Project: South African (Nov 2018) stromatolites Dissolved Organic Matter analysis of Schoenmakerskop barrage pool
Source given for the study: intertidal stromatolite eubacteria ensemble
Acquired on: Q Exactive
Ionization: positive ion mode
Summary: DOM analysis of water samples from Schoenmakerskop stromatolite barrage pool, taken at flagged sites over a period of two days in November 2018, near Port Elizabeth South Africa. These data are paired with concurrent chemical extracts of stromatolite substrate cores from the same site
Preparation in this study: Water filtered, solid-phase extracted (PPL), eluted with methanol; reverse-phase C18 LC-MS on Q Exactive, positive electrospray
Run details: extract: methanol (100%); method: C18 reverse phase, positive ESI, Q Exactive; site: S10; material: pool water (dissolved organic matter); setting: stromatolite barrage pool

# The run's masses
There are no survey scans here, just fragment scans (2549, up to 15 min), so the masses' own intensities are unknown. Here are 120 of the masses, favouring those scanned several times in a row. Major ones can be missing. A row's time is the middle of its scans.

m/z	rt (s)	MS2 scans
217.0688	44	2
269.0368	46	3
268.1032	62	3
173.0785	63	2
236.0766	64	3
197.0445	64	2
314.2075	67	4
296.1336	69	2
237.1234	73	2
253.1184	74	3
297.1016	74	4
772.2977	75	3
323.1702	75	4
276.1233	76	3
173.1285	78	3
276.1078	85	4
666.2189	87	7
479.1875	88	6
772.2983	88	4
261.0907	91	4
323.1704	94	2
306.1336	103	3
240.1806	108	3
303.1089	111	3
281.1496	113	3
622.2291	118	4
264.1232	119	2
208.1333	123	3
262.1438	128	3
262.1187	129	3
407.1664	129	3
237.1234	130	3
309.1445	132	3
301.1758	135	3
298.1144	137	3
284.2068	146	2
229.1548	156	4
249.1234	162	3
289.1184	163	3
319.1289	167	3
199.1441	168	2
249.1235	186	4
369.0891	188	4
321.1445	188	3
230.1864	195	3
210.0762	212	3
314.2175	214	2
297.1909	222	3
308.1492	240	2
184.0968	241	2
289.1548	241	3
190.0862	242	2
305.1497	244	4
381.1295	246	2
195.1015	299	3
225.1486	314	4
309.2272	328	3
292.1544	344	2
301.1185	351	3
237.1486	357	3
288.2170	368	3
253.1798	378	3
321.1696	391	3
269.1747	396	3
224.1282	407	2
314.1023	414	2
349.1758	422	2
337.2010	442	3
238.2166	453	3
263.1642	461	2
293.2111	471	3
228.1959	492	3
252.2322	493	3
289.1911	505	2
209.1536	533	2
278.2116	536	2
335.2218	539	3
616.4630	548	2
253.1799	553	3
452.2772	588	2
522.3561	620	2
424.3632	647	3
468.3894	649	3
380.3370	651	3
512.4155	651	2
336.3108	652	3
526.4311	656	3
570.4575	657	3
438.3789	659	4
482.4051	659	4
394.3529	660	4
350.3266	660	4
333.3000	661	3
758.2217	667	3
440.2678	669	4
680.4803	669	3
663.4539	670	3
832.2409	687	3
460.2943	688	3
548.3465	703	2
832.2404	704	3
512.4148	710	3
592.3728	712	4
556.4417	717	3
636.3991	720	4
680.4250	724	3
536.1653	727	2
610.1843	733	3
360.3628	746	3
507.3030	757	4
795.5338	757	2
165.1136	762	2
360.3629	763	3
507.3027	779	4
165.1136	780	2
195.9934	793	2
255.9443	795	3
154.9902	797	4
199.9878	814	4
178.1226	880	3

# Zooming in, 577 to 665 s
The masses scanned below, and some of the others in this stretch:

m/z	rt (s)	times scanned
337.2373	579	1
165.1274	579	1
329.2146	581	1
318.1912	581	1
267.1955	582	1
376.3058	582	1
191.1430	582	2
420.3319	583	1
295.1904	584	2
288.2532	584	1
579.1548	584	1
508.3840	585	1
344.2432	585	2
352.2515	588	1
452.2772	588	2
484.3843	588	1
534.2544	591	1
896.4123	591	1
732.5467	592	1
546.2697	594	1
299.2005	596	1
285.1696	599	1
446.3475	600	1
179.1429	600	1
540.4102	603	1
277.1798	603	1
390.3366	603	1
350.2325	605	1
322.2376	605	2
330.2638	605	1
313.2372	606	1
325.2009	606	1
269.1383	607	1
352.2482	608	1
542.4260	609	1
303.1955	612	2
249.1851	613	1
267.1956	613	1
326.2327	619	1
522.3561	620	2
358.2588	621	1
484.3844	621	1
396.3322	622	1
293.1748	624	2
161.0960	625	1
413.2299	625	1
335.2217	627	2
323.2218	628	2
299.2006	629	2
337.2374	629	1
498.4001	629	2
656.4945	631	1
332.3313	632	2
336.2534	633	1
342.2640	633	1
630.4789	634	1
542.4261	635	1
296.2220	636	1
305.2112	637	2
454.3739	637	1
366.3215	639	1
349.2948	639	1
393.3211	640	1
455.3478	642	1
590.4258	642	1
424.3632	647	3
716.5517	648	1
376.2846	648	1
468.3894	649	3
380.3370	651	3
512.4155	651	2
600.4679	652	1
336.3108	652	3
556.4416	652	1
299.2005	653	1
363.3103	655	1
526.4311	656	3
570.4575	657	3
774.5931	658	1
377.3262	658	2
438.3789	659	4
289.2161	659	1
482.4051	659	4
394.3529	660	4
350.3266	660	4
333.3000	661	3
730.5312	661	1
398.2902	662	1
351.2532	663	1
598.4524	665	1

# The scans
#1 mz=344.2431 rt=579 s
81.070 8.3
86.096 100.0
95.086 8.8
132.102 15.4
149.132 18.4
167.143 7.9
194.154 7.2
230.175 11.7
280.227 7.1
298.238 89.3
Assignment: Likely formula C18H33NO5 ([M+H]+, ion C18H34NO5+). Class: Carboxylic acids and derivatives.
Peaks: 298.238 C17H32NO3+; 280.227 C17H30NO2+; 230.175 C12H24NO3+; 194.154 C12H20NO+; 167.143 C11H19O+; 149.132 C11H17+; 132.102 C6H14NO2+; 95.086 C7H11+; 86.096 C5H12N+; 81.070 C6H9+

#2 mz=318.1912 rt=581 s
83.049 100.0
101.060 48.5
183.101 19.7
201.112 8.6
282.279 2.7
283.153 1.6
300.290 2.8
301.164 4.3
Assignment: Ion formula C15H28NO6+; adduct and structure open.
Peaks: 301.164 C15H25O6+; 201.112 C10H17O4+; 183.101 C10H15O3+; 101.060 C5H9O2+; 83.049 C5H7O+

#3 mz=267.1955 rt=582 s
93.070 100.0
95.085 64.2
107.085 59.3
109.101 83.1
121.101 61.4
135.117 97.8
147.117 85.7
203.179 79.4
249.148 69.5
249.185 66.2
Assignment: Ion formula C16H27O3+; adduct and structure open.
Peaks: 249.185 C16H25O2+; 203.179 C15H23+; 147.117 C11H15+; 135.117 C10H15+; 109.101 C8H13+; 107.085 C8H11+; 95.085 C7H11+; 93.070 C7H9+

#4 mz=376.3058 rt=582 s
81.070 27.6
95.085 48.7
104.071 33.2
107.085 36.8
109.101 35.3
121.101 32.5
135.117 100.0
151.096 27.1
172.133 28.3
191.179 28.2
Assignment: Ion formula C20H42NO5+; adduct and structure open.
Peaks: 191.179 C14H23+; 172.133 C9H18NO2+; 151.096 C6H15O4+; 135.117 C10H15+; 109.101 C8H13+; 107.085 C8H11+; 95.085 C7H11+; 81.070 C6H9+

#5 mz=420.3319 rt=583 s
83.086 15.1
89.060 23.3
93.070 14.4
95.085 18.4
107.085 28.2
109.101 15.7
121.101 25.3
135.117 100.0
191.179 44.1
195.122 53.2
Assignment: Likely formula C22H42O6 ([M+NH4]+, ion C22H46NO6+).
Peaks: 195.122 C8H19O5+; 191.179 C14H23+; 135.117 C10H15+; 109.101 C8H13+; 107.085 C8H11+; 95.085 C7H11+; 93.070 C7H9+; 83.086 C6H11+

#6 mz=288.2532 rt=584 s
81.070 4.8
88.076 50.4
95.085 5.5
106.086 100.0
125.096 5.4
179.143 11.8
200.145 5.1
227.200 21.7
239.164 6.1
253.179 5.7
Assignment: Likely formula C16H33NO3 ([M+H]+, ion C16H34NO3+).
Peaks: 227.200 C14H27O2+; 125.096 C8H13O+; 106.086 C4H12NO2+; 95.085 C7H11+; 88.076 C4H10NO+; 81.070 C6H9+
Ranked candidates for C16H33NO3 [M+H]+: Lauryl diethanolamide, CCCCCCCCCCCC(=O)N(CCO)CCO, p=0.42; not listed, p=0.58

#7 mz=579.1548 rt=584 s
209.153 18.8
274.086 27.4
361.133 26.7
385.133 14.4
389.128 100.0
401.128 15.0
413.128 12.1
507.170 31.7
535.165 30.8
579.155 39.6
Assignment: Ion formula probably C36H23N2O6+.
Peaks: 579.155 C36H23N2O6+ precursor; 535.165 C35H23N2O4+; 507.170 C34H23N2O3+; 413.128 C28H17N2O2+; 401.128 C27H17N2O2+; 389.128 C26H17N2O2+; 385.133 C27H17N2O+; 361.133 C25H17N2O+; 274.086 C18H12NO2+

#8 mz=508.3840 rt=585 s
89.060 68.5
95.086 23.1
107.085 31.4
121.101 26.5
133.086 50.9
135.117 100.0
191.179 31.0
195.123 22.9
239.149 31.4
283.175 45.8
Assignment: Likely formula C26H50O8 ([M+NH4]+, ion C26H54NO8+).
Peaks: 283.175 C12H27O7+; 239.149 C10H23O6+; 195.123 C8H19O5+; 191.179 C14H23+; 135.117 C10H15+; 133.086 C6H13O3+; 107.085 C8H11+; 95.086 C7H11+; 89.060 C4H9O2+

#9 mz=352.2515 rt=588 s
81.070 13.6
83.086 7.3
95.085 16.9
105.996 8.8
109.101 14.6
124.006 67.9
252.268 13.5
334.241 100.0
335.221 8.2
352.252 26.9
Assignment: Likely formula C17H37NO4S ([M+H]+, ion C17H38NO4S+).
Peaks: 352.252 C17H38NO4S+ precursor; 334.241 C17H36NO3S+; 252.268 C17H34N+; 124.006 C2H6NO3S+; 109.101 C8H13+; 105.996 C2H4NO2S+; 95.085 C7H11+; 83.086 C6H11+; 81.070 C6H9+

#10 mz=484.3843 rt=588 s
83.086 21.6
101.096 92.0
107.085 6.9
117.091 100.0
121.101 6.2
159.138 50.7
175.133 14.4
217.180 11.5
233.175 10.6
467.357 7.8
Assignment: Likely formula C24H50O8 ([M+NH4]+, ion C24H54NO8+). Class: Organooxygen compounds.
Peaks: 467.357 C24H51O8+; 233.175 C12H25O4+; 217.180 C12H25O3+; 175.133 C9H19O3+; 159.138 C9H19O2+; 117.091 C6H13O2+; 107.085 C8H11+; 101.096 C6H13O+; 83.086 C6H11+
Ranked candidates for C24H50O8 [M+NH4]+: CCCOC(C)COC(C)COC(C)COC(C)COC(C)COC(C)COC(C)CO, p=0.20; CC(O)COC(C)COC(C)COC(C)COC(C)COC(C)COC(C)COC(C)C (in silico), p=0.14; not listed, p=0.66

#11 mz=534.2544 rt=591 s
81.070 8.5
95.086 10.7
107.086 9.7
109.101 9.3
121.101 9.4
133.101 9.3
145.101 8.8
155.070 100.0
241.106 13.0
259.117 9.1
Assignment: Likely formula C24H36O12 ([M+NH4]+, ion C24H40NO12+).
Peaks: 259.117 C12H19O6+; 241.106 C12H17O5+; 155.070 C8H11O3+; 145.101 C11H13+; 133.101 C10H13+; 109.101 C8H13+; 107.086 C8H11+; 95.086 C7H11+; 81.070 C6H9+
Ranked candidates for C24H36O12 [M+NH4]+: CC1CC(=O)OC(C)CC(=O)OC(C)CC(=O)OC(C)CC(=O)OC(C)CC(=O)OC(C)CC(=O)O1, p=0.37; not listed, p=0.63

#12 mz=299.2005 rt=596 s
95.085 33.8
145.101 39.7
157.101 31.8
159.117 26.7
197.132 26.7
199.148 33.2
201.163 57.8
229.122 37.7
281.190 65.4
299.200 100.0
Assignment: Ion formula C20H27O2+; adduct and structure open.
Peaks: 299.200 C20H27O2+ precursor; 281.190 C20H25O+; 229.122 C15H17O2+; 201.163 C15H21+; 199.148 C15H19+; 197.132 C15H17+; 159.117 C12H15+; 157.101 C12H13+; 145.101 C11H13+; 95.085 C7H11+
Ranked candidates for C20H28O3 [M+H-H2O]+: hydroxyretinoate, CC(C=CC1=C(C)C(O)CCC1(C)C)=CC=CC(C)=CC(=O)O, p=0.16; 18-hydroxyretinoate, CC(C=CC1=C(CO)CCCC1(C)C)=CC=CC(C)=CC(=O)O, p=0.13; CC(C=CC=C(C)C1C=C2C(C)(C)CCCC2(C)O1)=CC(=O)O, p=0.13; not listed, p=0.58

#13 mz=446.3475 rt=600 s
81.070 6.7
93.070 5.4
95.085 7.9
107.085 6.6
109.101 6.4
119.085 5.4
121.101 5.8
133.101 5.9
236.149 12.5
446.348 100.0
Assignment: Lipid: LDGTS 14:0 (C24H47NO6, [M+H]+).
Peaks: 446.348 C24H48NO6+ precursor; 236.149 C10H22NO5+; 133.101 C10H13+; 119.085 C9H11+; 109.101 C8H13+; 107.085 C8H11+; 95.085 C7H11+; 93.070 C7H9+; 81.070 C6H9+

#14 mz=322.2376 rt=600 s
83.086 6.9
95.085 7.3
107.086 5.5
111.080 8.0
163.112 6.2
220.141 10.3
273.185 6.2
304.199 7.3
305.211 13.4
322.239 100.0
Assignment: Likely formula C19H28O3 ([M+NH4]+, ion C19H32NO3+).
Peaks: 322.239 C19H32NO3+ precursor; 305.211 C19H29O3+; 273.185 C18H25O2+; 163.112 C11H15O+; 111.080 C7H11O+; 107.086 C8H11+; 95.085 C7H11+; 83.086 C6H11+

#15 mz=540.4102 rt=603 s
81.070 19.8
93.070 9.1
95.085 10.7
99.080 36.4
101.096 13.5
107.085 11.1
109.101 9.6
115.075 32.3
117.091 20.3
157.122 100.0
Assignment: Likely formula C27H54O9 ([M+NH4]+, ion C27H58NO9+). Class: Organooxygen compounds.
Peaks: 157.122 C9H17O2+; 117.091 C6H13O2+; 115.075 C6H11O2+; 109.101 C8H13+; 107.085 C8H11+; 101.096 C6H13O+; 99.080 C6H11O+; 95.085 C7H11+; 93.070 C7H9+; 81.070 C6H9+
Ranked candidates for C27H54O9 [M+NH4]+: C=CCOCC(C)OCC(C)OCC(C)OCC(C)OCC(C)OCC(C)OCC(C)OCC(C)O (in silico), p=0.20; not listed, p=0.80

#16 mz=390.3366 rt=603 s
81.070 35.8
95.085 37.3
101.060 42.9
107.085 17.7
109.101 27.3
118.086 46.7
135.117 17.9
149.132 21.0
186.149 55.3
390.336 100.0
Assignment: Likely formula C25H43NO2 ([M+H]+, ion C25H44NO2+).
Peaks: 390.336 C25H44NO2+ precursor; 186.149 C10H20NO2+; 149.132 C11H17+; 135.117 C10H15+; 118.086 C5H12NO2+; 109.101 C8H13+; 107.085 C8H11+; 101.060 C5H9O2+; 95.085 C7H11+; 81.070 C6H9+

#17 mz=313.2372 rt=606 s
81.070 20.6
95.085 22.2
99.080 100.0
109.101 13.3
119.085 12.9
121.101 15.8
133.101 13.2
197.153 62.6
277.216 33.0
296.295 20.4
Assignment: Ion formula C18H33O4+; adduct and structure open.
Peaks: 277.216 C18H29O2+; 197.153 C12H21O2+; 133.101 C10H13+; 119.085 C9H11+; 109.101 C8H13+; 99.080 C6H11O+; 95.085 C7H11+; 81.070 C6H9+

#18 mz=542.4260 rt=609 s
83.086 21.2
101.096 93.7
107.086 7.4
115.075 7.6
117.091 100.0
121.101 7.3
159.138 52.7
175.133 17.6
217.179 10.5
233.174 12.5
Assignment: Likely formula C27H56O9 ([M+NH4]+, ion C27H60NO9+). Class: Organooxygen compounds.
Peaks: 233.174 C12H25O4+; 217.179 C12H25O3+; 175.133 C9H19O3+; 159.138 C9H19O2+; 117.091 C6H13O2+; 115.075 C6H11O2+; 107.086 C8H11+; 101.096 C6H13O+; 83.086 C6H11+
Ranked candidates for C27H56O9 [M+NH4]+: CCCOC(C)COC(C)COC(C)COC(C)COC(C)COC(C)COC(C)COC(C)CO, p=0.17; CC(O)COC(C)COC(C)COC(C)COC(C)COC(C)COC(C)COC(C)COC(C)C (in silico), p=0.10; not listed, p=0.73

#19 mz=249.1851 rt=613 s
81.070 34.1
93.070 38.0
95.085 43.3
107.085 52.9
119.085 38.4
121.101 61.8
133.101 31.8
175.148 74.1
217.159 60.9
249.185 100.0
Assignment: Ion formula C16H25O2+; adduct and structure open.
Peaks: 249.185 C16H25O2+ precursor; 217.159 C15H21O+; 175.148 C13H19+; 133.101 C10H13+; 119.085 C9H11+; 107.085 C8H11+; 95.085 C7H11+; 93.070 C7H9+; 81.070 C6H9+

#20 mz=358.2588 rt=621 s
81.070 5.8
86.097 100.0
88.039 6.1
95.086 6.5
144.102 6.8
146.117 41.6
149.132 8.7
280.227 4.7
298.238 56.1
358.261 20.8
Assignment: Likely formula C19H35NO5 ([M+H]+, ion C19H36NO5+). Class: Carboxylic acids and derivatives.
Peaks: 358.261 C19H36NO5+ precursor; 298.238 C17H32NO3+; 280.227 C17H30NO2+; 149.132 C11H17+; 146.117 C7H16NO2+; 144.102 C7H14NO2+; 95.086 C7H11+; 88.039 C3H6NO2+; 86.097 C5H12N+; 81.070 C6H9+

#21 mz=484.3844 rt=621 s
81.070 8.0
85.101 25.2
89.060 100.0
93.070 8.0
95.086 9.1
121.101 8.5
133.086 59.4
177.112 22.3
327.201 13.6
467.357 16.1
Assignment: Likely formula C24H50O8 ([M+NH4]+, ion C24H54NO8+). Class: Organooxygen compounds.
Peaks: 467.357 C24H51O8+; 327.201 C14H31O8+; 177.112 C8H17O4+; 133.086 C6H13O3+; 95.086 C7H11+; 93.070 C7H9+; 89.060 C4H9O2+; 85.101 C6H13+; 81.070 C6H9+
Ranked candidates for C24H50O8 [M+NH4]+: CCCCCCCCCCOCCOCCOCCOCCOCCOCCOCCO, p=0.50; not listed, p=0.50

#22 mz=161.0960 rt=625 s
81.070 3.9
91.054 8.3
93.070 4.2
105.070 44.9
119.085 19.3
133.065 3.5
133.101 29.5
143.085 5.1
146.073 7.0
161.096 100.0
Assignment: Ion formula C11H13O+; adduct and structure open.
Peaks: 161.096 C11H13O+ precursor; 146.073 C10H10O+•; 143.085 C11H11+; 133.101 C10H13+; 133.065 C9H9O+; 119.085 C9H11+; 105.070 C8H9+; 93.070 C7H9+; 91.054 C7H7+; 81.070 C6H9+

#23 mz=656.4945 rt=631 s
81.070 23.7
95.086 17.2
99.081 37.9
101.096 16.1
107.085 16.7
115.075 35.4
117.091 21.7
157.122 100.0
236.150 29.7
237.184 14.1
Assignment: Ion formula C33H70NO11+; adduct and structure open.
Peaks: 237.184 C15H25O2+; 236.150 C10H22NO5+; 157.122 C9H17O2+; 117.091 C6H13O2+; 115.075 C6H11O2+; 107.085 C8H11+; 101.096 C6H13O+; 99.081 C6H11O+; 95.086 C7H11+; 81.070 C6H9+

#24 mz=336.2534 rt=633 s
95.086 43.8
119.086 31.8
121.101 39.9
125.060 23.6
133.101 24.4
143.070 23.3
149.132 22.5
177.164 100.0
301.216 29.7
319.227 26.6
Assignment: Ion formula C20H34NO3+; adduct and structure open.
Peaks: 319.227 C20H31O3+; 301.216 C20H29O2+; 177.164 C13H21+; 149.132 C11H17+; 143.070 C7H11O3+; 133.101 C10H13+; 125.060 C7H9O2+; 119.086 C9H11+; 95.086 C7H11+

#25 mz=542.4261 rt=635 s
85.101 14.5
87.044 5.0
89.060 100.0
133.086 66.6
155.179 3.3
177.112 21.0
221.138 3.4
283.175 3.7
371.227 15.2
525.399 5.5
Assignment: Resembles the [M+NH4]+ spectrum of Polidocanol (CCCCCCCCCCCCOCCOCCOCCOCCOCCOCCOCCOCCOCCO, m/z 600.4681); the precursor differs by -C3H6O. (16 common, 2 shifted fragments) Formula C27H56O9, [M+NH4]+. The scaffold is a hypothesis.
Peaks: 525.399 C27H57O9+; 371.227 C16H35O9+; 283.175 C12H27O7+; 221.138 C10H21O5+; 177.112 C8H17O4+; 155.179 C11H23+; 133.086 C6H13O3+; 89.060 C4H9O2+; 87.044 C4H7O2+; 85.101 C6H13+

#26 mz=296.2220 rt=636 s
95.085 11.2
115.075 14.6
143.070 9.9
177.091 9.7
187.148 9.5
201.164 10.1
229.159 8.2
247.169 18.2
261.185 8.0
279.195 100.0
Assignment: Ion formula C17H30NO3+; adduct and structure open.
Peaks: 279.195 C17H27O3+; 261.185 C17H25O2+; 247.169 C16H23O2+; 229.159 C16H21O+; 201.164 C15H21+; 187.148 C14H19+; 143.070 C7H11O3+; 115.075 C6H11O2+; 95.085 C7H11+

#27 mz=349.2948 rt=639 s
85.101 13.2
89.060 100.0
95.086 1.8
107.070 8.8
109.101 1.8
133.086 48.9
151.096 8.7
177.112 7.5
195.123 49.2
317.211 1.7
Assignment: Likely formula C19H40O5 ([M+H]+, ion C19H41O5+). Class: Organooxygen compounds.
Peaks: 195.123 C8H19O5+; 151.096 C6H15O4+; 107.070 C4H11O3+; 85.101 C6H13+
Ranked candidates for C19H40O5 [M+H]+: 2-[2-[2-(2-undecoxyethoxy)ethoxy]ethoxy]ethanol, CCCCCCCCCCCOCCOCCOCCOCCO, p=0.43; 2-[2-[2-[2-(3-methyldecoxy)ethoxy]ethoxy]ethoxy]ethanol, CCCCCCCC(C)CCOCCOCCOCCOCCO, p=0.06; 2-[2-[2-[2-(2-methyldecoxy)ethoxy]ethoxy]ethoxy]ethanol, CCCCCCCCC(C)COCCOCCOCCOCCO, p=0.05; 2-[2-[2-[2-(9-methyldecoxy)ethoxy]ethoxy]ethoxy]ethanol, CC(C)CCCCCCCCOCCOCCOCCOCCO, p=0.04; 2-[2-[2-[2-(4-methyldecoxy)ethoxy]ethoxy]ethoxy]ethanol, CCCCCCC(C)CCCOCCOCCOCCOCCO, p=0.03; not listed, p=0.39

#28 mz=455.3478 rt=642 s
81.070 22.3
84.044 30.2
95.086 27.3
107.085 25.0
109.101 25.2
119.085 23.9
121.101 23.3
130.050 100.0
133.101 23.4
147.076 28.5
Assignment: Likely formula C25H46N2O5 ([M+H]+, ion C25H47N2O5+). Class: Carboxylic acids and derivatives. A better scan would help confirm this.
Peaks: 147.076 C5H11N2O3+; 133.101 C10H13+; 130.050 C5H8NO3+; 119.085 C9H11+; 109.101 C8H13+; 107.085 C8H11+; 95.086 C7H11+; 84.044 C4H6NO+; 81.070 C6H9+

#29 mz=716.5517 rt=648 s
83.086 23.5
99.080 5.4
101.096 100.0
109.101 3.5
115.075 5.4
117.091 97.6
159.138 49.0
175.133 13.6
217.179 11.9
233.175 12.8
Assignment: Likely formula C36H74O12 ([M+NH4]+, ion C36H78NO12+). Class: Organooxygen compounds.
Peaks: 233.175 C12H25O4+; 217.179 C12H25O3+; 175.133 C9H19O3+; 159.138 C9H19O2+; 117.091 C6H13O2+; 115.075 C6H11O2+; 101.096 C6H13O+; 99.080 C6H11O+; 83.086 C6H11+
Ranked candidates for C36H74O12 [M+NH4]+: CC(O)COC(C)COC(C)COC(C)COC(C)COC(C)COC(C)COC(C)COC(C)COC(C)COC(C)COC(C)C (in silico), p=0.10; not listed, p=0.90

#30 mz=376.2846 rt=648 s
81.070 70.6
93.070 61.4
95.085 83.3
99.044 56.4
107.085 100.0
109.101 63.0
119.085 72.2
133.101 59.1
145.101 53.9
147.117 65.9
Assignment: Level 3: related to the [M+NH4]+ ion of 7-ethenyl-1,4a,7-trimethyl-3,4,4b,5,6,9,10,10a-octahydro-2H-phenanthrene-1-carboxylic acid, C=CC1(C)C=C2CCC3C(C)(C(=O)O)CCCC3(C)C2CC1, with +C3H4O (+56.0262 Da). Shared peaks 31, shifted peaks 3. So [M+NH4]+ of C23H34O3. The scaffold is a hypothesis.
Peaks: 147.117 C11H15+; 145.101 C11H13+; 133.101 C10H13+; 119.085 C9H11+; 109.101 C8H13+; 107.085 C8H11+; 95.085 C7H11+; 93.070 C7H9+; 81.070 C6H9+

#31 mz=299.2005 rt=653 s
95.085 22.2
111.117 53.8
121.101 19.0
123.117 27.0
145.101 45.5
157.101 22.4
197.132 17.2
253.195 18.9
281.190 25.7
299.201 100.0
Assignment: Ion formula C20H27O2+; adduct and structure open.
Peaks: 299.201 C20H27O2+ precursor; 281.190 C20H25O+; 253.195 C19H25+; 197.132 C15H17+; 157.101 C12H13+; 145.101 C11H13+; 123.117 C9H15+; 111.117 C8H15+; 95.085 C7H11+
Ranked candidates for C20H28O3 [M+H-H2O]+: 5,6-epoxyretinoate, CC(C=CC12OC1(C)CCCC2(C)C)=CC=CC(C)=CC(=O)O, p=0.39; hydroxyretinoate, CC(C=CC1=C(C)C(O)CCC1(C)C)=CC=CC(C)=CC(=O)O, p=0.15; CC(C=CC=C(C)C1C=C2C(C)(C)CCCC2(C)O1)=CC(=O)O, p=0.14; CC(C#CC1(O)C(C)CCCC1(C)C)=CC=CC(C)=CC(=O)O, p=0.13; 18-hydroxyretinoate, CC(C=CC1=C(CO)CCCC1(C)C)=CC=CC(C)=CC(=O)O, p=0.06; not listed, p=0.13

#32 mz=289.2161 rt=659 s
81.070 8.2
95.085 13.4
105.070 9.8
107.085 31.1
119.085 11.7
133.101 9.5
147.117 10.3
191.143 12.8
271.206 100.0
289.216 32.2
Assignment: Ion formula C19H29O2+; adduct and structure open.
Peaks: 289.216 C19H29O2+ precursor; 271.206 C19H27O+; 191.143 C13H19O+; 147.117 C11H15+; 133.101 C10H13+; 119.085 C9H11+; 107.085 C8H11+; 105.070 C8H9+; 95.085 C7H11+; 81.070 C6H9+

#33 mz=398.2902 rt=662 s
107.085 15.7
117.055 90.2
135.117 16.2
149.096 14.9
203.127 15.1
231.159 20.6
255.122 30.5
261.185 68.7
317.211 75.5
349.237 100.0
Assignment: Likely formula C22H36O5 ([M+NH4]+, ion C22H40NO5+).
Peaks: 349.237 C21H33O4+; 317.211 C20H29O3+; 255.122 C13H19O5+; 231.159 C12H23O4+; 203.127 C10H19O4+; 149.096 C10H13O+; 135.117 C10H15+; 117.055 C5H9O3+; 107.085 C8H11+

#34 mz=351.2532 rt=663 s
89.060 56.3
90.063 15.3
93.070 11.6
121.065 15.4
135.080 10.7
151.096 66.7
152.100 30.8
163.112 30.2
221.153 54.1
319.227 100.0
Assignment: Likely formula C21H34O4 ([M+H]+, ion C21H35O4+).
Peaks: 319.227 C20H31O3+; 221.153 C14H21O2+; 163.112 C11H15O+; 151.096 C6H15O4+; 135.080 C9H11O+; 121.065 C8H9O+; 93.070 C7H9+

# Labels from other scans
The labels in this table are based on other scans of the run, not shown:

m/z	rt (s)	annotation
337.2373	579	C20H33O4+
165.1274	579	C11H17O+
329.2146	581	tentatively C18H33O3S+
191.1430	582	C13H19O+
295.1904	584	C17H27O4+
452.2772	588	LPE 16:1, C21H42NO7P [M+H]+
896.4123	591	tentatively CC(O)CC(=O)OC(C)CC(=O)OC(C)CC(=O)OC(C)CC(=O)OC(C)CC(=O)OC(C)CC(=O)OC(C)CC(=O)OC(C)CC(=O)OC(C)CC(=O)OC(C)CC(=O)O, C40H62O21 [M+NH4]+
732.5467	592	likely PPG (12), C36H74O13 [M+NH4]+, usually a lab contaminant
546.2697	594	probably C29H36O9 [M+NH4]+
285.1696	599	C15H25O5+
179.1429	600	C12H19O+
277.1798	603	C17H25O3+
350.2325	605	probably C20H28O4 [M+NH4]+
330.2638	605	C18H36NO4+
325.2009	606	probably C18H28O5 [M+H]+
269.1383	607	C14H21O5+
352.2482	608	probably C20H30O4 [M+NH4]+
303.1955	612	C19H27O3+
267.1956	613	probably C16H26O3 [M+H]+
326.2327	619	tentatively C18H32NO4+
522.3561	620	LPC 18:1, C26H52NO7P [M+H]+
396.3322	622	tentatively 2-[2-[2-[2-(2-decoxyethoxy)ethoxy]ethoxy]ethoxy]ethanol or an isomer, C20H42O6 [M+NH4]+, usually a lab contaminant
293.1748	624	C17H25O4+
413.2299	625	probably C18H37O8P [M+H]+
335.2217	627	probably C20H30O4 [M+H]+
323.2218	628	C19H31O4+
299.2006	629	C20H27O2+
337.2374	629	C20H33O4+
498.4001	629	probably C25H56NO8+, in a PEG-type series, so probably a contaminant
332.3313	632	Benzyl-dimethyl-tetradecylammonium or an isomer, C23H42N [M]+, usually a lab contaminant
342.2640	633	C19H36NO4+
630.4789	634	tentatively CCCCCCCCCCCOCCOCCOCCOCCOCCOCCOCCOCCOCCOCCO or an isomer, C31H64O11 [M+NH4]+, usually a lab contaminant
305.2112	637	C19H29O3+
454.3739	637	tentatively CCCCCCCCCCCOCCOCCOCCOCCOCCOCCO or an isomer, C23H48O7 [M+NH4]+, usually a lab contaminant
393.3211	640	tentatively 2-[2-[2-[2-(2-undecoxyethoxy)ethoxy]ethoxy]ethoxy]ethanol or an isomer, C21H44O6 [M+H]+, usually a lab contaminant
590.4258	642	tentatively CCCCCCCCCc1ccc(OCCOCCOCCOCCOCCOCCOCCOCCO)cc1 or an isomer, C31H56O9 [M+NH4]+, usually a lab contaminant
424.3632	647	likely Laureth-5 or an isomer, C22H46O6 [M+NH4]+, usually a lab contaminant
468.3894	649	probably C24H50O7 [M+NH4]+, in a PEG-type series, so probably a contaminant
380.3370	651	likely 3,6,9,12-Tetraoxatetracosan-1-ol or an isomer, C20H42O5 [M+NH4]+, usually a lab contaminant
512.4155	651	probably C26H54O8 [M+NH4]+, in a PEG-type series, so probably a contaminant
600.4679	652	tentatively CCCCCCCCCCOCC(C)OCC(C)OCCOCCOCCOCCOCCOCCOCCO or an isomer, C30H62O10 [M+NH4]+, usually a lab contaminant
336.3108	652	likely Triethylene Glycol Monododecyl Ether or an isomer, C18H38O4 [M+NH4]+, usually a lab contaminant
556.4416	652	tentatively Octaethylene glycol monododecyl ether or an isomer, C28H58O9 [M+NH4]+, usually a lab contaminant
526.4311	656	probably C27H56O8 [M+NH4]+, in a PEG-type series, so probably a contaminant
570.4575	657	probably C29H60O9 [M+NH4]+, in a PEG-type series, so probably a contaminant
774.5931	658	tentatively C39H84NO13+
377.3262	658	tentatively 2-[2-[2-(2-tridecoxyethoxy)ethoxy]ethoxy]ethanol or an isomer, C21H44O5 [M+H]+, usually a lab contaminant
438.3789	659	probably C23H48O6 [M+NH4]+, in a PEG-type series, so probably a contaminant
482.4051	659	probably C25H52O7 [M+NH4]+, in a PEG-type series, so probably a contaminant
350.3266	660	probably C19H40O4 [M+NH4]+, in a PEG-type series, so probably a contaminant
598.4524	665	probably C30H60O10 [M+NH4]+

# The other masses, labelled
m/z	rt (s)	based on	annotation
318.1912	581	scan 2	C15H28NO6+
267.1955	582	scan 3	C16H27O3+
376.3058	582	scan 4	C20H42NO5+, in a PEG-type series, so probably a contaminant
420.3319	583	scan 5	probably C22H42O6 [M+NH4]+, in a PEG-type series, so probably a contaminant
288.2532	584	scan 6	probably C16H33NO3 [M+H]+, in a PEG-type series, so probably a contaminant
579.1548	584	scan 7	tentatively C36H23N2O6+
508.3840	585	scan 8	probably C26H50O8 [M+NH4]+, in a PEG-type series, so probably a contaminant
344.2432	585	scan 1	probably C18H33NO5 [M+H]+
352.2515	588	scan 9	probably C17H37NO4S [M+H]+
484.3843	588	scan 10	probably C24H50O8 [M+NH4]+
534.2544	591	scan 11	probably C24H36O12 [M+NH4]+
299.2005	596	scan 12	C20H27O2+
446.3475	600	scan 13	LDGTS 14:0, C24H47NO6 [M+H]+
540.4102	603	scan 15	probably C27H54O9 [M+NH4]+
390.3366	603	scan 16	probably C25H43NO2 [M+H]+
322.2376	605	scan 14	probably C19H28O3 [M+NH4]+
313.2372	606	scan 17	C18H33O4+
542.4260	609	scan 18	probably C27H56O9 [M+NH4]+, in a PEG-type series, so probably a contaminant
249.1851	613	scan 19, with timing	probably [M+H-H2O]+ of the molecule that gives 267.1956 (C16H26O3)
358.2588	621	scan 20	probably C19H35NO5 [M+H]+
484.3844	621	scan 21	probably C24H50O8 [M+NH4]+
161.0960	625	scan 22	C11H13O+
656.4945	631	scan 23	C33H70NO11+
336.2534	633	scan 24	C20H34NO3+
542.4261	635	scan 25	probably C27H56O9 [M+NH4]+, in a PEG-type series, so probably a contaminant
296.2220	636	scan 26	C17H30NO3+
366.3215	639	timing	probably [M+NH4]+ of the molecule that gives 349.2948 (C19H40O5)
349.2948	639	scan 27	probably C19H40O5 [M+H]+
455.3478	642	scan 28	probably C25H46N2O5 [M+H]+
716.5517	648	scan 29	probably C36H74O12 [M+NH4]+
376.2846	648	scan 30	probably C23H34O3 [M+NH4]+
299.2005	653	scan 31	C20H27O2+
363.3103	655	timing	probably [M+H]+ of the molecule that gives 380.3370 (likely 3,6,9,12-Tetraoxatetracosan-1-ol or an isomer), usually a lab contaminant
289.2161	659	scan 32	C19H29O2+
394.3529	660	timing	probably [M+NH4]+ of the molecule that gives 377.3262 (C21H44O5), usually a lab contaminant
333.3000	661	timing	probably [M+H]+ of the molecule that gives 350.3266 (C19H40O4), in a PEG-type series, so probably a contaminant
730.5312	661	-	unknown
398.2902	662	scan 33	probably C22H36O5 [M+NH4]+
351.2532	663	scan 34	probably C21H34O4 [M+H]+

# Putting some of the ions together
- At 613 s, 2 masses probably come from one molecule, C16H26O3: 267.1956 [M+H]+ and 249.1851 [M+H-H2O]+.
- At 639 s, 2 masses probably come from one molecule, C19H40O5: 349.2948 [M+H]+ and 366.3215 [M+NH4]+.
- At 651 s, 2 masses probably come from one molecule, likely 3,6,9,12-Tetraoxatetracosan-1-ol or an isomer (C20H42O5), usually a lab contaminant: 380.3370 [M+NH4]+ and 363.3103 [M+H]+.
- At 658 s, 2 masses probably come from one molecule, tentatively 2-[2-[2-(2-tridecoxyethoxy)ethoxy]ethoxy]ethanol or an isomer (C21H44O5), usually a lab contaminant: 377.3262 [M+H]+ and 394.3529 [M+NH4]+.
- At 660 s, 2 masses probably come from one molecule, C19H40O4, in a PEG-type series, so probably a contaminant: 350.3266 [M+NH4]+ and 333.3000 [M+H]+.